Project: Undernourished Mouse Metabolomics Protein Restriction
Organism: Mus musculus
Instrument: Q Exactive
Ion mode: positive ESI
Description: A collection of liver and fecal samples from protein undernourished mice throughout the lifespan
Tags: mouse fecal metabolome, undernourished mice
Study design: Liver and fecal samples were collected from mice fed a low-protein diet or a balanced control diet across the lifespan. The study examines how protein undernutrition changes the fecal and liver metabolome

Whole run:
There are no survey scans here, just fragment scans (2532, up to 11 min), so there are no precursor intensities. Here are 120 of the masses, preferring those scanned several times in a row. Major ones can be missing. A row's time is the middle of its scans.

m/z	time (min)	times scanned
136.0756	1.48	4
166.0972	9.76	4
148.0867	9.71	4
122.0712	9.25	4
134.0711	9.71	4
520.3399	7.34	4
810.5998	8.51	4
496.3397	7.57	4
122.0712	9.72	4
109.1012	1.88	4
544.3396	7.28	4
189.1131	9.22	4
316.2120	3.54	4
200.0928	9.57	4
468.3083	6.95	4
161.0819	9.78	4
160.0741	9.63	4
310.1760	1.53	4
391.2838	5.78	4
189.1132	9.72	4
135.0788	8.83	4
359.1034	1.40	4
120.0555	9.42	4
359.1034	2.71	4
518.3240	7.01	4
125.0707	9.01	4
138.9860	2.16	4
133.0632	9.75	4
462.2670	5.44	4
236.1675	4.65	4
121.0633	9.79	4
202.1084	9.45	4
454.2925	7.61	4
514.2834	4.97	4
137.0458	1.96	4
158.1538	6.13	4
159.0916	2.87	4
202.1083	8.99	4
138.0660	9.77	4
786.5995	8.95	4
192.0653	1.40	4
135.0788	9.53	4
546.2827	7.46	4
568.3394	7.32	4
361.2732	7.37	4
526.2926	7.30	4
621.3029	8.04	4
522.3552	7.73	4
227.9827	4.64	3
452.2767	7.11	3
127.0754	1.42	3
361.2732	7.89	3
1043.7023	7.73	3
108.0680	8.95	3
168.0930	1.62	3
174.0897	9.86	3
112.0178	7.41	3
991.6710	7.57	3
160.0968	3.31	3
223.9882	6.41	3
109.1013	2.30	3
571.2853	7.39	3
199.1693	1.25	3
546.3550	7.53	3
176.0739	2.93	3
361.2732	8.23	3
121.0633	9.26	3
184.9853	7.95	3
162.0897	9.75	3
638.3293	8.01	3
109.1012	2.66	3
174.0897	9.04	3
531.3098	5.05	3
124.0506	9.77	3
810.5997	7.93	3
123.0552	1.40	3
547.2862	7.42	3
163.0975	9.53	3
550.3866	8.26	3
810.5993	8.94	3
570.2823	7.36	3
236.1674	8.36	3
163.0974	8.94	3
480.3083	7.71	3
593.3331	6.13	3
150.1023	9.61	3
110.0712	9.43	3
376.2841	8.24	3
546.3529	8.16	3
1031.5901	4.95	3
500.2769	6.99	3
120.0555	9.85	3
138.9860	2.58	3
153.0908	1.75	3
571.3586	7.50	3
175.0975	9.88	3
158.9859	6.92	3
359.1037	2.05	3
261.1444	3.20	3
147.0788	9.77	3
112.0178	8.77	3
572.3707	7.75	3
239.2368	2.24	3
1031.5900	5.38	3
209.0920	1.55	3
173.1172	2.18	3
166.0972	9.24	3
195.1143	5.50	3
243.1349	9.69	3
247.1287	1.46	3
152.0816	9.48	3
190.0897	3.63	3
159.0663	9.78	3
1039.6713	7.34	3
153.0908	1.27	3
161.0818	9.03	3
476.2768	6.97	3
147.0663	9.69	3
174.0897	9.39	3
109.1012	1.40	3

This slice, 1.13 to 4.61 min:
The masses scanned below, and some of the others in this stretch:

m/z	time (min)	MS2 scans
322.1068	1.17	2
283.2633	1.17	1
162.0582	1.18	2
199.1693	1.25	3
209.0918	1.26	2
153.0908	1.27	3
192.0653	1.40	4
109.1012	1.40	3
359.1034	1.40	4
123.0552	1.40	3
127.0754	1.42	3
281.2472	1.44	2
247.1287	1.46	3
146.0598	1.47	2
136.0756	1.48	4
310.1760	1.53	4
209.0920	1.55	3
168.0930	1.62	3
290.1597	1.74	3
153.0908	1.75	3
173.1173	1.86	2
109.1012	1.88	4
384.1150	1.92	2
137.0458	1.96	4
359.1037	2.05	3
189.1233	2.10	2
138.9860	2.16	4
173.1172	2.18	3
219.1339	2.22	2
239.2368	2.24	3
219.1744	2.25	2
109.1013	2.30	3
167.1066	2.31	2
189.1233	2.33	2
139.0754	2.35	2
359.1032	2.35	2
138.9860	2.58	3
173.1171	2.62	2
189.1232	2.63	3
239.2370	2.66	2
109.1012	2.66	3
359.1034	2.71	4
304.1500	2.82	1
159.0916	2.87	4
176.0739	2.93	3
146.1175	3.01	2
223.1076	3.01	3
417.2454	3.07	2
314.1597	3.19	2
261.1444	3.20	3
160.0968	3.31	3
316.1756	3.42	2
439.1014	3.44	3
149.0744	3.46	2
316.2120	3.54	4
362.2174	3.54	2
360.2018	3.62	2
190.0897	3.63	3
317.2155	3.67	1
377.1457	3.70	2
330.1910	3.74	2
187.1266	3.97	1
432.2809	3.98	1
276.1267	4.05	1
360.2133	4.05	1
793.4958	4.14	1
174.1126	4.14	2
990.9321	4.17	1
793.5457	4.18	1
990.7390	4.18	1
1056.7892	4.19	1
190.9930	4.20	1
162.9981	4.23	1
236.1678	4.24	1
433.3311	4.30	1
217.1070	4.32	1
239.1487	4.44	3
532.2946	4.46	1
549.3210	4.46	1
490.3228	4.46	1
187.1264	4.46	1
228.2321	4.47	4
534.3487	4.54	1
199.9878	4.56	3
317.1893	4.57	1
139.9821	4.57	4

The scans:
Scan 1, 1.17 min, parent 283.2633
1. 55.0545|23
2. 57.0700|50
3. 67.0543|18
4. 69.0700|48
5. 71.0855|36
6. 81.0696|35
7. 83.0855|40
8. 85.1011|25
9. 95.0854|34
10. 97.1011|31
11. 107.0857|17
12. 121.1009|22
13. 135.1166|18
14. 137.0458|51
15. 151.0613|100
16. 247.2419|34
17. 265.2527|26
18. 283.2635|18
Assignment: Mass differences fit H2O to 265.2527, 2 H2O to 247.2419. By mass alone: 97.1011 C7H13+, 95.0854 C7H11+, 85.1011 C6H13+, 83.0855 C6H11+, 81.0696 C6H9+, 71.0855 C5H11+, 69.0700 C5H9+, 67.0543 C5H7+, 57.0700 C4H9+, 55.0545 C4H7+.

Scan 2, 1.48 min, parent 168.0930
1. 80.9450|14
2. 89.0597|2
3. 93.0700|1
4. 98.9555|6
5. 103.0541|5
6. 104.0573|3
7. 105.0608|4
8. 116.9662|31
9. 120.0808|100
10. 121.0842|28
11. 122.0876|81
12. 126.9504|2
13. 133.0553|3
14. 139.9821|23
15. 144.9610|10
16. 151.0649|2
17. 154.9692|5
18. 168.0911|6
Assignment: Mass differences fit CH2O2 to 122.0876. By mass alone: 103.0541 C8H7+.

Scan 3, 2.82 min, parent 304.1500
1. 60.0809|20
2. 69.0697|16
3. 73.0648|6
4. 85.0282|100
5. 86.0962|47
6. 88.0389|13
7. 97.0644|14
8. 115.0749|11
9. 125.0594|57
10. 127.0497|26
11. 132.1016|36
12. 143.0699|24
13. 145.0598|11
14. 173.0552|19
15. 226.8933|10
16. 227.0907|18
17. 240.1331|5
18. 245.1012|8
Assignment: C12H22N3O6+; most likely C12H21N3O6 as [M+H]+. No structure assigned. A better scan would help confirm this.
Assigned peaks: 60.0809 C3H10N+; 69.0697 C5H9+; 73.0648 C4H9O+; 85.0282 C4H5O2+; 86.0962 C5H12N+; 88.0389 C3H6NO2+; 97.0644 C6H9O+; 115.0749 C6H11O2+ (C6H11N3O4 lost); 125.0594 C7H9O2+ (C5H13N3O4 lost); 127.0497 C5H7N2O2+ (C7H15NO4 lost); 132.1016 C6H14NO2+ (C6H8N2O4 lost); 143.0699 C7H11O3+ (C5H11N3O3 lost); 145.0598 C5H9N2O3+ (C7H13NO3 lost); 173.0552 C6H9N2O4+ (C6H13NO2 lost); 227.0907 C11H15O5+ (CH7N3O lost); 240.1331 C11H18N3O3+ (CH2O2 + H2O lost); 245.1012 C11H17O6+ (CH5N3 lost)

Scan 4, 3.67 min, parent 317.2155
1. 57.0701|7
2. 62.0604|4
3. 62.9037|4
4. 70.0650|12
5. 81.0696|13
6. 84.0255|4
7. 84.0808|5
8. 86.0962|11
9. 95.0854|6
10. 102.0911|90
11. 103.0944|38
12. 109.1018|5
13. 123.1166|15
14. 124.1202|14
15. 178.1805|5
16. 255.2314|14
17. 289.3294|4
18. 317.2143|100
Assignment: By mass alone: 123.1166 C9H15+, 102.0911 C5H12NO+, 95.0854 C7H11+, 86.0962 C5H12N+, 84.0808 C5H10N+, 81.0696 C6H9+, 70.0650 C4H8N+, 57.0701 C4H9+.

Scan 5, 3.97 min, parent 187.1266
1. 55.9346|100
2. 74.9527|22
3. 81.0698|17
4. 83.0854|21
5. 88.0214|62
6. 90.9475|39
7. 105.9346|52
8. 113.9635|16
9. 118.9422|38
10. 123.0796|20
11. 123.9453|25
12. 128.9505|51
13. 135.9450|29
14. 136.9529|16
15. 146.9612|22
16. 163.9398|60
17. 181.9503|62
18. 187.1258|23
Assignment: Ion formula probably C9H19N2S+. The call may need more than this one scan. Some main peaks are unassigned, so the spectrum may be mixed.

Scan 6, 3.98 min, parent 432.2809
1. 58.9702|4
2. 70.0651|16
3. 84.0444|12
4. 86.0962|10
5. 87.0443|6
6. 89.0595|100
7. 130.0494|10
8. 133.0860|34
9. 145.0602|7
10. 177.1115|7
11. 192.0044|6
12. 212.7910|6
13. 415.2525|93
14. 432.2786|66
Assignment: [M+NH4]+ of C18H38O10, probably Nonaethylene glycol, OCCOCCOCCOCCOCCOCCOCCOCCOCCO. Likely class: Organooxygen compounds.
Assigned peaks: 87.0443 C4H7O2+; 89.0595 C4H9O2+ from *CCOCCO; 133.0860 C6H13O3+ from *CCOCCOCCO; 177.1115 C8H17O4+ from *CCOCCOCCOCCO; 415.2525 C18H39O10+ (NH3 lost); 432.2786 C18H42NO10+ (precursor)
Candidates for C18H38O10 [M+NH4]+, with the chance of each: Nonaethylene glycol, OCCOCCOCCOCCOCCOCCOCCOCCOCCO 83%; not listed 17%

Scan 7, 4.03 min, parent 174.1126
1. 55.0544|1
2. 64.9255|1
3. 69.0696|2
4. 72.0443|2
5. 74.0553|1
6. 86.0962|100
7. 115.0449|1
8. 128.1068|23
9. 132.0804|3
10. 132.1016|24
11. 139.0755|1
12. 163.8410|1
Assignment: [M+H]+ of C8H15NO3; a weak lead is N-acetyl-l-leucine, CC(=O)NC(CC(C)C)C(=O)O or something close to it. Likely class: Carboxylic acids and derivatives.
Assigned peaks: 86.0962 C5H12N+ (C3H4O3 lost); 128.1068 C7H14NO+ (CH2O2 lost); 132.1016 C6H14NO2+ (C2H2O lost)

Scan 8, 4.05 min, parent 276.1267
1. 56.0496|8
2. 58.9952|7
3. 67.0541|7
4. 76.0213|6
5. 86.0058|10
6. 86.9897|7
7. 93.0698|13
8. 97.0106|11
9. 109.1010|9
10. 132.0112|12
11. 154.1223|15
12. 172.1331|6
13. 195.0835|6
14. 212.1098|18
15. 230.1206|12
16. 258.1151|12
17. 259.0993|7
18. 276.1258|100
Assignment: [M+H]+ of C12H21NO4S; best candidate, uncertain: 2-(7-carboxyheptyl)-1,3-thiazolidine-4-carboxylic acid, O=C(O)CCCCCCCC1NC(C(=O)O)CS1. Likely class: Carboxylic acids and derivatives.
Assigned peaks: 56.0496 C3H6N+; 58.9952 C2H3S+; 67.0541 C5H7+; 76.0213 C2H6NS+; 86.0058 C3H4NS+ (C9H18O4 lost); 86.9897 C3H3OS+ (C9H19NO3 lost); 93.0698 C7H9+ (C5H13NO4S lost); 97.0106 C5H5S+ (C7H17NO4 lost); 109.1010 C8H13+ (C4H9NO4S lost); 132.0112 C4H6NO2S+ (C8H16O2 lost); 154.1223 C9H16NO+ (C3H6O3S lost); 172.1331 C9H18NO2+ (C3H4O2S lost); 195.0835 C11H15OS+; 212.1098 C11H18NOS+ (CH2O2 + H2O lost); 230.1206 C11H20NO2S+ (CH2O2 lost); 258.1151 C12H20NO3S+ (H2O lost); 259.0993 C12H19O4S+ (NH3 lost); 276.1258 C12H22NO4S+ (precursor)
Candidates for C12H21NO4S [M+H]+, with the chance of each: 2-(7-carboxyheptyl)-1,3-thiazolidine-4-carboxylic acid, O=C(O)CCCCCCCC1NC(C(=O)O)CS1 68%; not listed 32%

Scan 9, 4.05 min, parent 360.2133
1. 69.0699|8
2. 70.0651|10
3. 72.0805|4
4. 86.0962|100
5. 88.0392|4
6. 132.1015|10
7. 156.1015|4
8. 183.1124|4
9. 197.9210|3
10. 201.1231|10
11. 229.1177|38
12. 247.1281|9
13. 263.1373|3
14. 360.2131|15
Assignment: C16H30N3O6+; most likely C16H29N3O6 as [M+H]+. No structure assigned.
Assigned peaks: 69.0699 C5H9+; 70.0651 C4H8N+; 86.0962 C5H12N+; 132.1015 C6H14NO2+; 183.1124 C9H15N2O2+ (C7H15NO4 lost); 201.1231 C9H17N2O3+ (C7H13NO3 lost); 229.1177 C10H17N2O4+ (C6H13NO2 lost); 247.1281 C10H19N2O5+ (C6H11NO lost); 360.2131 C16H30N3O6+ (precursor)
Candidates for C16H29N3O6 [M+H]+, with the chance of each: Ile-Asp-Ile, CCC(C)C(N)C(=O)NC(CC(=O)O)C(=O)NC(C(=O)O)C(C)CC 13%; Leu-Asp-Ile, CCC(C)C(NC(=O)C(CC(=O)O)NC(=O)C(N)CC(C)C)C(=O)O 8%; Ile-Asp-Leu, CCC(C)C(N)C(=O)NC(CC(=O)O)C(=O)NC(CC(C)C)C(=O)O 6%; Leu-Asp-Leu, CC(C)CC(N)C(=O)NC(CC(=O)O)C(=O)NC(CC(C)C)C(=O)O 6%; not listed 67%

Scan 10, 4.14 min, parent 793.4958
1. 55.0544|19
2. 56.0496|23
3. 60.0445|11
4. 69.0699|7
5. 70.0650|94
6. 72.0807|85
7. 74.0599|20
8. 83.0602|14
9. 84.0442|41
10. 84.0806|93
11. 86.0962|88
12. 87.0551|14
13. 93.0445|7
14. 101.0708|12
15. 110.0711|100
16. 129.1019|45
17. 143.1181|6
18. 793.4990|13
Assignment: By mass alone: 143.1181 C7H15N2O+, 129.1019 C6H13N2O+, 110.0711 C5H8N3+, 101.0708 C4H9N2O+, 93.0445 C5H5N2+, 87.0551 C3H7N2O+, 86.0962 C5H12N+, 84.0806 C5H10N+, 84.0442 C4H6NO+, 83.0602 C4H7N2+, 74.0599 C3H8NO+, 72.0807 C4H10N+, 70.0650 C4H8N+, 69.0699 C5H9+, 60.0445 C2H6NO+, 56.0496 C3H6N+, 55.0544 C4H7+. Commonly read as 110.0711 (histidine immonium), 86.0962 (leucine or isoleucine immonium), 84.0806 (lysine or pipecolate immonium), though other structures fit.

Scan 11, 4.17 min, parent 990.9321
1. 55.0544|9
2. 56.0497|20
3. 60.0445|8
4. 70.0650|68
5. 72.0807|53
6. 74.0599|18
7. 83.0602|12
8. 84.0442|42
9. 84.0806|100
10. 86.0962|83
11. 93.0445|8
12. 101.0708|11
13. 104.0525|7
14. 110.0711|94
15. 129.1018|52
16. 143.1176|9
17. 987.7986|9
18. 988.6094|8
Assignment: By mass alone: 143.1176 C7H15N2O+, 129.1018 C6H13N2O+, 110.0711 C5H8N3+, 101.0708 C4H9N2O+, 93.0445 C5H5N2+, 86.0962 C5H12N+, 84.0806 C5H10N+, 84.0442 C4H6NO+, 83.0602 C4H7N2+, 74.0599 C3H8NO+, 72.0807 C4H10N+, 70.0650 C4H8N+, 60.0445 C2H6NO+, 56.0497 C3H6N+, 55.0544 C4H7+. Commonly read as 110.0711 (histidine immonium), 86.0962 (leucine or isoleucine immonium), 84.0806 (lysine or pipecolate immonium), though other structures fit.

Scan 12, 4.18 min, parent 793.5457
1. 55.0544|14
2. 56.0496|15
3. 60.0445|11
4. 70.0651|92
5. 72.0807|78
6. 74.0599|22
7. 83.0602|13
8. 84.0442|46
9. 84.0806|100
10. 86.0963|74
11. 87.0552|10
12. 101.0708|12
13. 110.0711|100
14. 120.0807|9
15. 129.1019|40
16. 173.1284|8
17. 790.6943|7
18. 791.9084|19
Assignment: By mass alone: 173.1284 C8H17N2O2+, 129.1019 C6H13N2O+, 120.0807 C8H10N+, 110.0711 C5H8N3+, 101.0708 C4H9N2O+, 87.0552 C3H7N2O+, 86.0963 C5H12N+, 84.0806 C5H10N+, 84.0442 C4H6NO+, 83.0602 C4H7N2+, 74.0599 C3H8NO+, 72.0807 C4H10N+, 70.0651 C4H8N+, 60.0445 C2H6NO+, 56.0496 C3H6N+, 55.0544 C4H7+. Commonly read as 110.0711 (histidine immonium), 86.0963 (leucine or isoleucine immonium), 84.0806 (lysine or pipecolate immonium), though other structures fit.

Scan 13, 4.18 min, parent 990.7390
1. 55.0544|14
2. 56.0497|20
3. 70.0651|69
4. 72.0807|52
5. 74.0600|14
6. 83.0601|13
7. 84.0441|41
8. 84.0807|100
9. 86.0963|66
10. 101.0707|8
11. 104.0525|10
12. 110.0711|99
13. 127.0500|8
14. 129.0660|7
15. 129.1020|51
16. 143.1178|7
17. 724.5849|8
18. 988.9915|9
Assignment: By mass alone: 143.1178 C7H15N2O+, 129.1020 C6H13N2O+, 129.0660 C5H9N2O2+, 127.0500 C5H7N2O2+, 110.0711 C5H8N3+, 101.0707 C4H9N2O+, 86.0963 C5H12N+, 84.0807 C5H10N+, 84.0441 C4H6NO+, 83.0601 C4H7N2+, 74.0600 C3H8NO+, 72.0807 C4H10N+, 70.0651 C4H8N+, 56.0497 C3H6N+, 55.0544 C4H7+. Commonly read as 110.0711 (histidine immonium), 86.0963 (leucine or isoleucine immonium), 84.0807 (lysine or pipecolate immonium), though other structures fit.

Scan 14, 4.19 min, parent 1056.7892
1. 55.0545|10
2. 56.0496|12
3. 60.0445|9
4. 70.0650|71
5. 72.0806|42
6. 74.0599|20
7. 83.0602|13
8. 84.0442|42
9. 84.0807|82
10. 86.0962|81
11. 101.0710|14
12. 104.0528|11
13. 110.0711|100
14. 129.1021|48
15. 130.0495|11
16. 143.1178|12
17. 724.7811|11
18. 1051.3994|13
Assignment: By mass alone: 143.1178 C7H15N2O+, 130.0495 C5H8NO3+, 129.1021 C6H13N2O+, 110.0711 C5H8N3+, 101.0710 C4H9N2O+, 86.0962 C5H12N+, 84.0807 C5H10N+, 84.0442 C4H6NO+, 83.0602 C4H7N2+, 74.0599 C3H8NO+, 72.0806 C4H10N+, 70.0650 C4H8N+, 60.0445 C2H6NO+, 56.0496 C3H6N+, 55.0545 C4H7+. Commonly read as 110.0711 (histidine immonium), 86.0962 (leucine or isoleucine immonium), 84.0807 (lysine or pipecolate immonium), though other structures fit.

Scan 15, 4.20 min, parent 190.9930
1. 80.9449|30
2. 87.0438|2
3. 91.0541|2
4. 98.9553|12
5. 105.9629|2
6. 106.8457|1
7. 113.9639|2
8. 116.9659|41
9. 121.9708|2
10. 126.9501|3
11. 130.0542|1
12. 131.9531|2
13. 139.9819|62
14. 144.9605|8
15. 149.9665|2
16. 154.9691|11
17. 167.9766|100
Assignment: Likely inorganic or metal-containing ion.

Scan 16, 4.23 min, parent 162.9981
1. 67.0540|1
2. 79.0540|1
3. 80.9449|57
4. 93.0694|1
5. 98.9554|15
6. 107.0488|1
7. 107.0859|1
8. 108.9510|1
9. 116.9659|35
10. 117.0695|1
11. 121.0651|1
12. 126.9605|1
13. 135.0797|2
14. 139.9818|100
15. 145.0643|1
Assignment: Likely inorganic or metal-containing ion.

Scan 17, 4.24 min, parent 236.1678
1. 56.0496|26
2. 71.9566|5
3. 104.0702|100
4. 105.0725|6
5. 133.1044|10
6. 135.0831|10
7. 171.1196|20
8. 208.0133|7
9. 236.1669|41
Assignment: Ranked ion formulas (unconfirmed): C11H26NO2S+ 0.85. If right, neutral C11H25NO2S, [M+H]+. Assuming C11H26NO2S+: fragment formulas: 171.1196 C10H19S+, 135.0831 C6H15OS+, 133.1044 C7H17S+, 104.0702 C4H10NO2+, 56.0496 C3H6N+.

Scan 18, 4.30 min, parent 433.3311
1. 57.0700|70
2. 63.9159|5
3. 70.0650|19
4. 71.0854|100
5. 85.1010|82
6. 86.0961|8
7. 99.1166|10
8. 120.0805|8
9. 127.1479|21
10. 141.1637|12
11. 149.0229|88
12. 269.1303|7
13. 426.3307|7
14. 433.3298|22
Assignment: By mass alone: 141.1637 C10H21+, 127.1479 C9H19+, 120.0805 C8H10N+, 99.1166 C7H15+, 86.0961 C5H12N+, 85.1010 C6H13+, 71.0854 C5H11+, 70.0650 C4H8N+, 57.0700 C4H9+. Commonly read as 70.0650 (proline immonium), though other structures fit.

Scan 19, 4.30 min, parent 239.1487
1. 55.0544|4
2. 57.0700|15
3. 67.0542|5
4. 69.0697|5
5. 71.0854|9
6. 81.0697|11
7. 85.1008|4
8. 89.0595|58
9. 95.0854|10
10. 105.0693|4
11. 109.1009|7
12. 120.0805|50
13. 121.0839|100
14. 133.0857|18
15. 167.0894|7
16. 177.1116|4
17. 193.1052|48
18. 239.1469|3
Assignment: By mass alone: 133.0857 C6H13O3+, 120.0805 C8H10N+, 89.0595 C4H9O2+, 71.0854 C5H11+, 57.0700 C4H9+. Commonly read as 133.0857 (polyethylene glycol unit), 120.0805 (phenylalanine immonium), 89.0595 (polyethylene glycol unit), though other structures fit.

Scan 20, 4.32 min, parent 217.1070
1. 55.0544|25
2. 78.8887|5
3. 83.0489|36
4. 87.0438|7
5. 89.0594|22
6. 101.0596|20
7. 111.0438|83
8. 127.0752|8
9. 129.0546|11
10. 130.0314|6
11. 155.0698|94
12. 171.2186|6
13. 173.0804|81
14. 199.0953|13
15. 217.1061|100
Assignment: [M+H]+ of C10H16O5; best candidate, uncertain: Lactone G (AA-DEG), O=C1CCCCC(=O)OCCOCCO1.
Assigned peaks: 55.0544 C4H7+ (C6H10O5 lost); 83.0489 C5H7O+ (C5H10O4 lost); 87.0438 C4H7O2+ (C6H10O3 lost); 89.0594 C4H9O2+ (C6H8O3 lost); 101.0596 C5H9O2+ (C5H8O3 lost); 111.0438 C6H7O2+ (C4H10O3 lost); 127.0752 C7H11O2+ (C3H6O3 lost); 129.0546 C6H9O3+ (C4H8O2 lost); 155.0698 C8H11O3+ (C2H6O2 lost); 173.0804 C8H13O4+ (C2H4O lost); 199.0953 C10H15O4+ (H2O lost); 217.1061 C10H17O5+ (precursor)
Candidates for C10H16O5 [M+H]+, with the chance of each: Lactone G (AA-DEG), O=C1CCCCC(=O)OCCOCCO1 61%; not listed 39%

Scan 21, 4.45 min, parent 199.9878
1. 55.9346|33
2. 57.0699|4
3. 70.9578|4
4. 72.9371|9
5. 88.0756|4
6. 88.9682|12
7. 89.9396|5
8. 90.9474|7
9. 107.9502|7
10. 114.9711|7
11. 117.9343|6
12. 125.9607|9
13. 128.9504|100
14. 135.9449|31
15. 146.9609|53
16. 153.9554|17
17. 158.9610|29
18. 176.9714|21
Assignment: Likely inorganic or metal-containing ion.

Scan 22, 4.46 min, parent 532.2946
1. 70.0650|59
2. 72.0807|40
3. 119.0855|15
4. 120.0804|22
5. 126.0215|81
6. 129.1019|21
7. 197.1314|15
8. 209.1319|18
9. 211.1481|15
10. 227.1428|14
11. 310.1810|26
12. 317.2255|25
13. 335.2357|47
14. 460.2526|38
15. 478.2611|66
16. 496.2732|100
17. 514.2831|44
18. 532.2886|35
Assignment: Ion formula probably C26H46NO8S+. A better scan would help confirm this.
Assigned peaks: 70.0650 C4H8N+; 72.0807 C4H10N+; 119.0855 C9H11+; 120.0804 C8H10N+; 126.0215 C2H8NO3S+; 197.1314 C15H17+; 209.1319 C16H17+; 211.1481 C16H19+; 227.1428 C16H19O+; 317.2255 C24H29+; 335.2357 C24H31O+; 478.2611 C26H40NO5S+ (3 H2O lost); 496.2732 C26H42NO6S+ (2 H2O lost); 514.2831 C26H44NO7S+ (H2O lost); 532.2886 C26H46NO8S+ (precursor)

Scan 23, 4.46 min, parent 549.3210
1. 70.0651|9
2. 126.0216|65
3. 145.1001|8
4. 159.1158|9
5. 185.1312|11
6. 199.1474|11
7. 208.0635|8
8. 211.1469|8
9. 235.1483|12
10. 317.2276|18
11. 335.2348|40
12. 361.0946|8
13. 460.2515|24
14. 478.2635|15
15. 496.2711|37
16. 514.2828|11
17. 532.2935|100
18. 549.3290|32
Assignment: Ion formula probably C26H49N2O8S+.
Assigned peaks: 70.0651 C4H8N+; 126.0216 C2H8NO3S+; 145.1001 C11H13+; 159.1158 C12H15+; 185.1312 C14H17+; 199.1474 C15H19+; 208.0635 C7H14NO4S+; 211.1469 C16H19+; 235.1483 C18H19+; 335.2348 C16H35N2O3S+; 460.2515 C26H38NO4S+; 496.2711 C26H42NO6S+ (2 H2O + NH3 lost); 514.2828 C26H44NO7S+ (H2O + NH3 lost); 532.2935 C26H46NO8S+ (NH3 lost)
Candidates for C26H45NO8S [M+NH4]+, with the chance of each: CC(CCC(=O)NCCS(=O)(=O)O)C1CCC2(O)C3C(O)CC4CC(O)CC(O)C4(C)C3CCC12C 5%; CC(CCC(=O)NCCS(=O)(=O)O)C1CCC2C3C(O)CC4C(O)C(O)CCC4(C)C3CC(O)C12C 5%; not listed 90%

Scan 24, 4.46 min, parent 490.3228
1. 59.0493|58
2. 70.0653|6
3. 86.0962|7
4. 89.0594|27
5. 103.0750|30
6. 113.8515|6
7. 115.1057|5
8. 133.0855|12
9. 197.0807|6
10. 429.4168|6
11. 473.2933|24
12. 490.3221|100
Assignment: [M+NH4]+ of C21H44O11, probably COCCOCCOCCOCCOCCOCCOCCOCCOCCOCCO. Likely class: Organooxygen compounds.
Assigned peaks: 59.0493 C3H7O+; 89.0594 C4H9O2+; 103.0750 C5H11O2+ from *CCOCCOC; 133.0855 C6H13O3+; 197.0807 C10H13O4+; 473.2933 C21H45O11+ (NH3 lost); 490.3221 C21H48NO11+ (precursor)
Candidates for C21H44O11 [M+NH4]+, with the chance of each: COCCOCCOCCOCCOCCOCCOCCOCCOCCOCCO 71%; not listed 29%

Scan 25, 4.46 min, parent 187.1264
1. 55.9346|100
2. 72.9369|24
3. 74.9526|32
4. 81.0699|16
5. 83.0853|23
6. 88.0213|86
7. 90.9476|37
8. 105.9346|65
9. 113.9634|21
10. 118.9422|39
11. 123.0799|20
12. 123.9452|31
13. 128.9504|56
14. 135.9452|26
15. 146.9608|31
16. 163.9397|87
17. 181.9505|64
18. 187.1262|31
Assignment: Ion formula probably C9H19N2S+. The call may need more than this one scan. Some main peaks are unassigned, so the spectrum may be mixed.

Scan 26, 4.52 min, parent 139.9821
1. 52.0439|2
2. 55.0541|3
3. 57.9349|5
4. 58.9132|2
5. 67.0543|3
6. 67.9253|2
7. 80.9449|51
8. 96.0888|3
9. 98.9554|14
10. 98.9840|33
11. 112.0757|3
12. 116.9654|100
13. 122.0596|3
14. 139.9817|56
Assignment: Likely inorganic or metal-containing ion.

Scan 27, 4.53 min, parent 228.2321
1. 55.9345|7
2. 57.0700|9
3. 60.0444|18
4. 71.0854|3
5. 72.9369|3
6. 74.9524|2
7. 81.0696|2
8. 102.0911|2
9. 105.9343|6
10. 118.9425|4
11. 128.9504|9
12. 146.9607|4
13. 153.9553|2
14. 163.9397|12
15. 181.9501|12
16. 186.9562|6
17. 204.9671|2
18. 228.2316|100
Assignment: [M+H]+ of C14H29NO; a weak lead is N-dodecylacetamide, CCCCCCCCCCCCNC(C)=O or something close to it.

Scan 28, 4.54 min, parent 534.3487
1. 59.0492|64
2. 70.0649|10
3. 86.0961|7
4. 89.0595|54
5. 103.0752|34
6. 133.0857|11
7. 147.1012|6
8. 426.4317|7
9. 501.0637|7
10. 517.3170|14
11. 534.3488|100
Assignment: [M+NH4]+ of C23H48O12; best candidate, uncertain: COCCOCCOCCOCCOCCOCCOCCOCCOCCOCCOCCO. Likely class: Organooxygen compounds.
Assigned peaks: 59.0492 C3H7O+; 89.0595 C4H9O2+; 103.0752 C5H11O2+; 133.0857 C6H13O3+; 147.1012 C7H15O3+; 534.3488 C23H52NO12+ (precursor)
Candidates for C23H48O12 [M+NH4]+, with the chance of each: COCCOCCOCCOCCOCCOCCOCCOCCOCCOCCOCCO 70%; not listed 30%

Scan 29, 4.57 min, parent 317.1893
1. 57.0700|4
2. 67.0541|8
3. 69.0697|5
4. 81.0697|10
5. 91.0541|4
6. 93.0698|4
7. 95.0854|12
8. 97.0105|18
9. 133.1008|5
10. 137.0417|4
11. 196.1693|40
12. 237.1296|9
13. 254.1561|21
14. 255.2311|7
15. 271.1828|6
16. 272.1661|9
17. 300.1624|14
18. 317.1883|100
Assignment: Ion formula probably C15H29N2O3S+.
Assigned peaks: 57.0700 C4H9+; 67.0541 C5H7+; 69.0697 C5H9+; 81.0697 C6H9+; 91.0541 C7H7+; 93.0698 C7H9+; 95.0854 C7H11+; 97.0105 C5H5S+; 133.1008 C10H13+; 137.0417 C8H9S+; 196.1693 C12H22NO+ (C3H7NO2S lost); 237.1296 C14H21OS+; 254.1561 C14H24NOS+ (CH5NO2 lost); 271.1828 C14H27N2OS+ (CH2O2 lost); 300.1624 C15H26NO3S+ (NH3 lost); 317.1883 C15H29N2O3S+ (precursor)

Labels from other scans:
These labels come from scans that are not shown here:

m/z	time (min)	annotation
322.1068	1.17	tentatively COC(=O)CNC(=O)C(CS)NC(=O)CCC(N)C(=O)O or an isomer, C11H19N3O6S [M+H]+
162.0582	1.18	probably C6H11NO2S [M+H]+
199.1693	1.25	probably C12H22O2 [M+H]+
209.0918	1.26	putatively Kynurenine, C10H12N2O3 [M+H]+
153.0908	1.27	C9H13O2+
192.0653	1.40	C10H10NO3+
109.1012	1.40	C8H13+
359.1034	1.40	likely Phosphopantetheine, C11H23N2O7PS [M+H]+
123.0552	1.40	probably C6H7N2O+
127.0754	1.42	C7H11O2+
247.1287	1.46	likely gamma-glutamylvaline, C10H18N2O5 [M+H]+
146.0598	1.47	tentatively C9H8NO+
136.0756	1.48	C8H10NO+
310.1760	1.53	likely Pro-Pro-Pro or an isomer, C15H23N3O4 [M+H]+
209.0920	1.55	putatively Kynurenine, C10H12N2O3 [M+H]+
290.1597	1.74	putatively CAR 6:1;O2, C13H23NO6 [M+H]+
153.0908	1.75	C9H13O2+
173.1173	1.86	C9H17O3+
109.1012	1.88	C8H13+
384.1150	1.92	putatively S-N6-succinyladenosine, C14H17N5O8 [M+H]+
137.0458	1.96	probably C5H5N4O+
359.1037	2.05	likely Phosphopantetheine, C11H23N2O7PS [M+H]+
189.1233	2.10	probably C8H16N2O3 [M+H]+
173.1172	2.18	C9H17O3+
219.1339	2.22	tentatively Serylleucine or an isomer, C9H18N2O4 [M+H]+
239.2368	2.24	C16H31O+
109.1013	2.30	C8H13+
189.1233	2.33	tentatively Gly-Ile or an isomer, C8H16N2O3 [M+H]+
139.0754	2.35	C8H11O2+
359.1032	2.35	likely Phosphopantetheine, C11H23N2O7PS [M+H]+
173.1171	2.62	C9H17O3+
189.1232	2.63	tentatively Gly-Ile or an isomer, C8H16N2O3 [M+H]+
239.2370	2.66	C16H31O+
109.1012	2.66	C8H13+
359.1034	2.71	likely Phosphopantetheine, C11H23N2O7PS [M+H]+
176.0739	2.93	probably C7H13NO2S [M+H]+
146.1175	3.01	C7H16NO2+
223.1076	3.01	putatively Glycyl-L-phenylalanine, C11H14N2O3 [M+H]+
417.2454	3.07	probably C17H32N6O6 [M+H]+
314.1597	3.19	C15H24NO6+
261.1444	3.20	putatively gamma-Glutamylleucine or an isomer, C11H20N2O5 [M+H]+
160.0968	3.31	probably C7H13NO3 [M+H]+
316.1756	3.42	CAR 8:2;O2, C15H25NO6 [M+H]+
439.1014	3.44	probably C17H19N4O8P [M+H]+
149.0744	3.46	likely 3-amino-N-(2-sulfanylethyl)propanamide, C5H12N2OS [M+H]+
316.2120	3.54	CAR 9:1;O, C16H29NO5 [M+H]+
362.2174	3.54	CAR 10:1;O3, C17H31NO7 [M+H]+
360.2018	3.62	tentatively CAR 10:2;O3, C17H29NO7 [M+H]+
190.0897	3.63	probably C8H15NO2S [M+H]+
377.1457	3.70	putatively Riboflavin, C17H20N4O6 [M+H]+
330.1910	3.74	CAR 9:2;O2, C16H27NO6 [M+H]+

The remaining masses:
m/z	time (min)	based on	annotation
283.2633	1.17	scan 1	unlabelled
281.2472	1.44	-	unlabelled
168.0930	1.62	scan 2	unlabelled
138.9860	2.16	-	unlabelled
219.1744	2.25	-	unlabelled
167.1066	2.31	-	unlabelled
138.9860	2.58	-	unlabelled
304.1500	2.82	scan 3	probably C12H21N3O6 [M+H]+
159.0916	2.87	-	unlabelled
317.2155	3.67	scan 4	unlabelled
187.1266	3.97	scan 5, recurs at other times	tentatively C9H19N2S+ (the spectrum may be mixed) (perhaps background, or a peak's tail)
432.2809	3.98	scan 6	likely Nonaethylene glycol, C18H38O10 [M+NH4]+, usually a lab contaminant
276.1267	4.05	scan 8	tentatively 2-(7-carboxyheptyl)-1,3-thiazolidine-4-carboxylic acid, C12H21NO4S [M+H]+
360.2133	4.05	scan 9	probably C16H29N3O6 [M+H]+
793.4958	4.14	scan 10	unlabelled
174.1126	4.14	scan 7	tentatively N-acetyl-l-leucine or an isomer, C8H15NO3 [M+H]+
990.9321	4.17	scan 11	unlabelled
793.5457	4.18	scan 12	unlabelled
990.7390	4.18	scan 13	unlabelled
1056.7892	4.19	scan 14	unlabelled
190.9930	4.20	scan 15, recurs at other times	probably an inorganic or metal-containing ion (perhaps background, or a peak's tail)
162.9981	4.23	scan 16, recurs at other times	probably an inorganic or metal-containing ion (perhaps background, or a peak's tail)
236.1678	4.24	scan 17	unlabelled
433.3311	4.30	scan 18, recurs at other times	unlabelled (perhaps background, or a peak's tail)
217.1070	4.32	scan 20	tentatively Lactone G (AA-DEG), C10H16O5 [M+H]+, usually a lab contaminant
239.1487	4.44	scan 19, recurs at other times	unlabelled (perhaps background, or a peak's tail)
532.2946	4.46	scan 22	tentatively C26H46NO8S+
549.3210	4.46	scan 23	tentatively C26H49N2O8S+
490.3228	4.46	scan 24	likely COCCOCCOCCOCCOCCOCCOCCOCCOCCOCCO, C21H44O11 [M+NH4]+, usually a lab contaminant
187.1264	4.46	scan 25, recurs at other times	tentatively C9H19N2S+ (the spectrum may be mixed) (perhaps background, or a peak's tail)
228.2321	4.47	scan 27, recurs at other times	tentatively N-dodecylacetamide or an isomer, C14H29NO [M+H]+, usually a lab contaminant (perhaps background, or a peak's tail)
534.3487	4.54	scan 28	tentatively COCCOCCOCCOCCOCCOCCOCCOCCOCCOCCOCCO, C23H48O12 [M+NH4]+, usually a lab contaminant
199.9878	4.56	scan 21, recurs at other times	probably an inorganic or metal-containing ion (perhaps background, or a peak's tail)
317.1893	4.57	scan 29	tentatively C15H29N2O3S+
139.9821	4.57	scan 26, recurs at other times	probably an inorganic or metal-containing ion (perhaps background, or a peak's tail)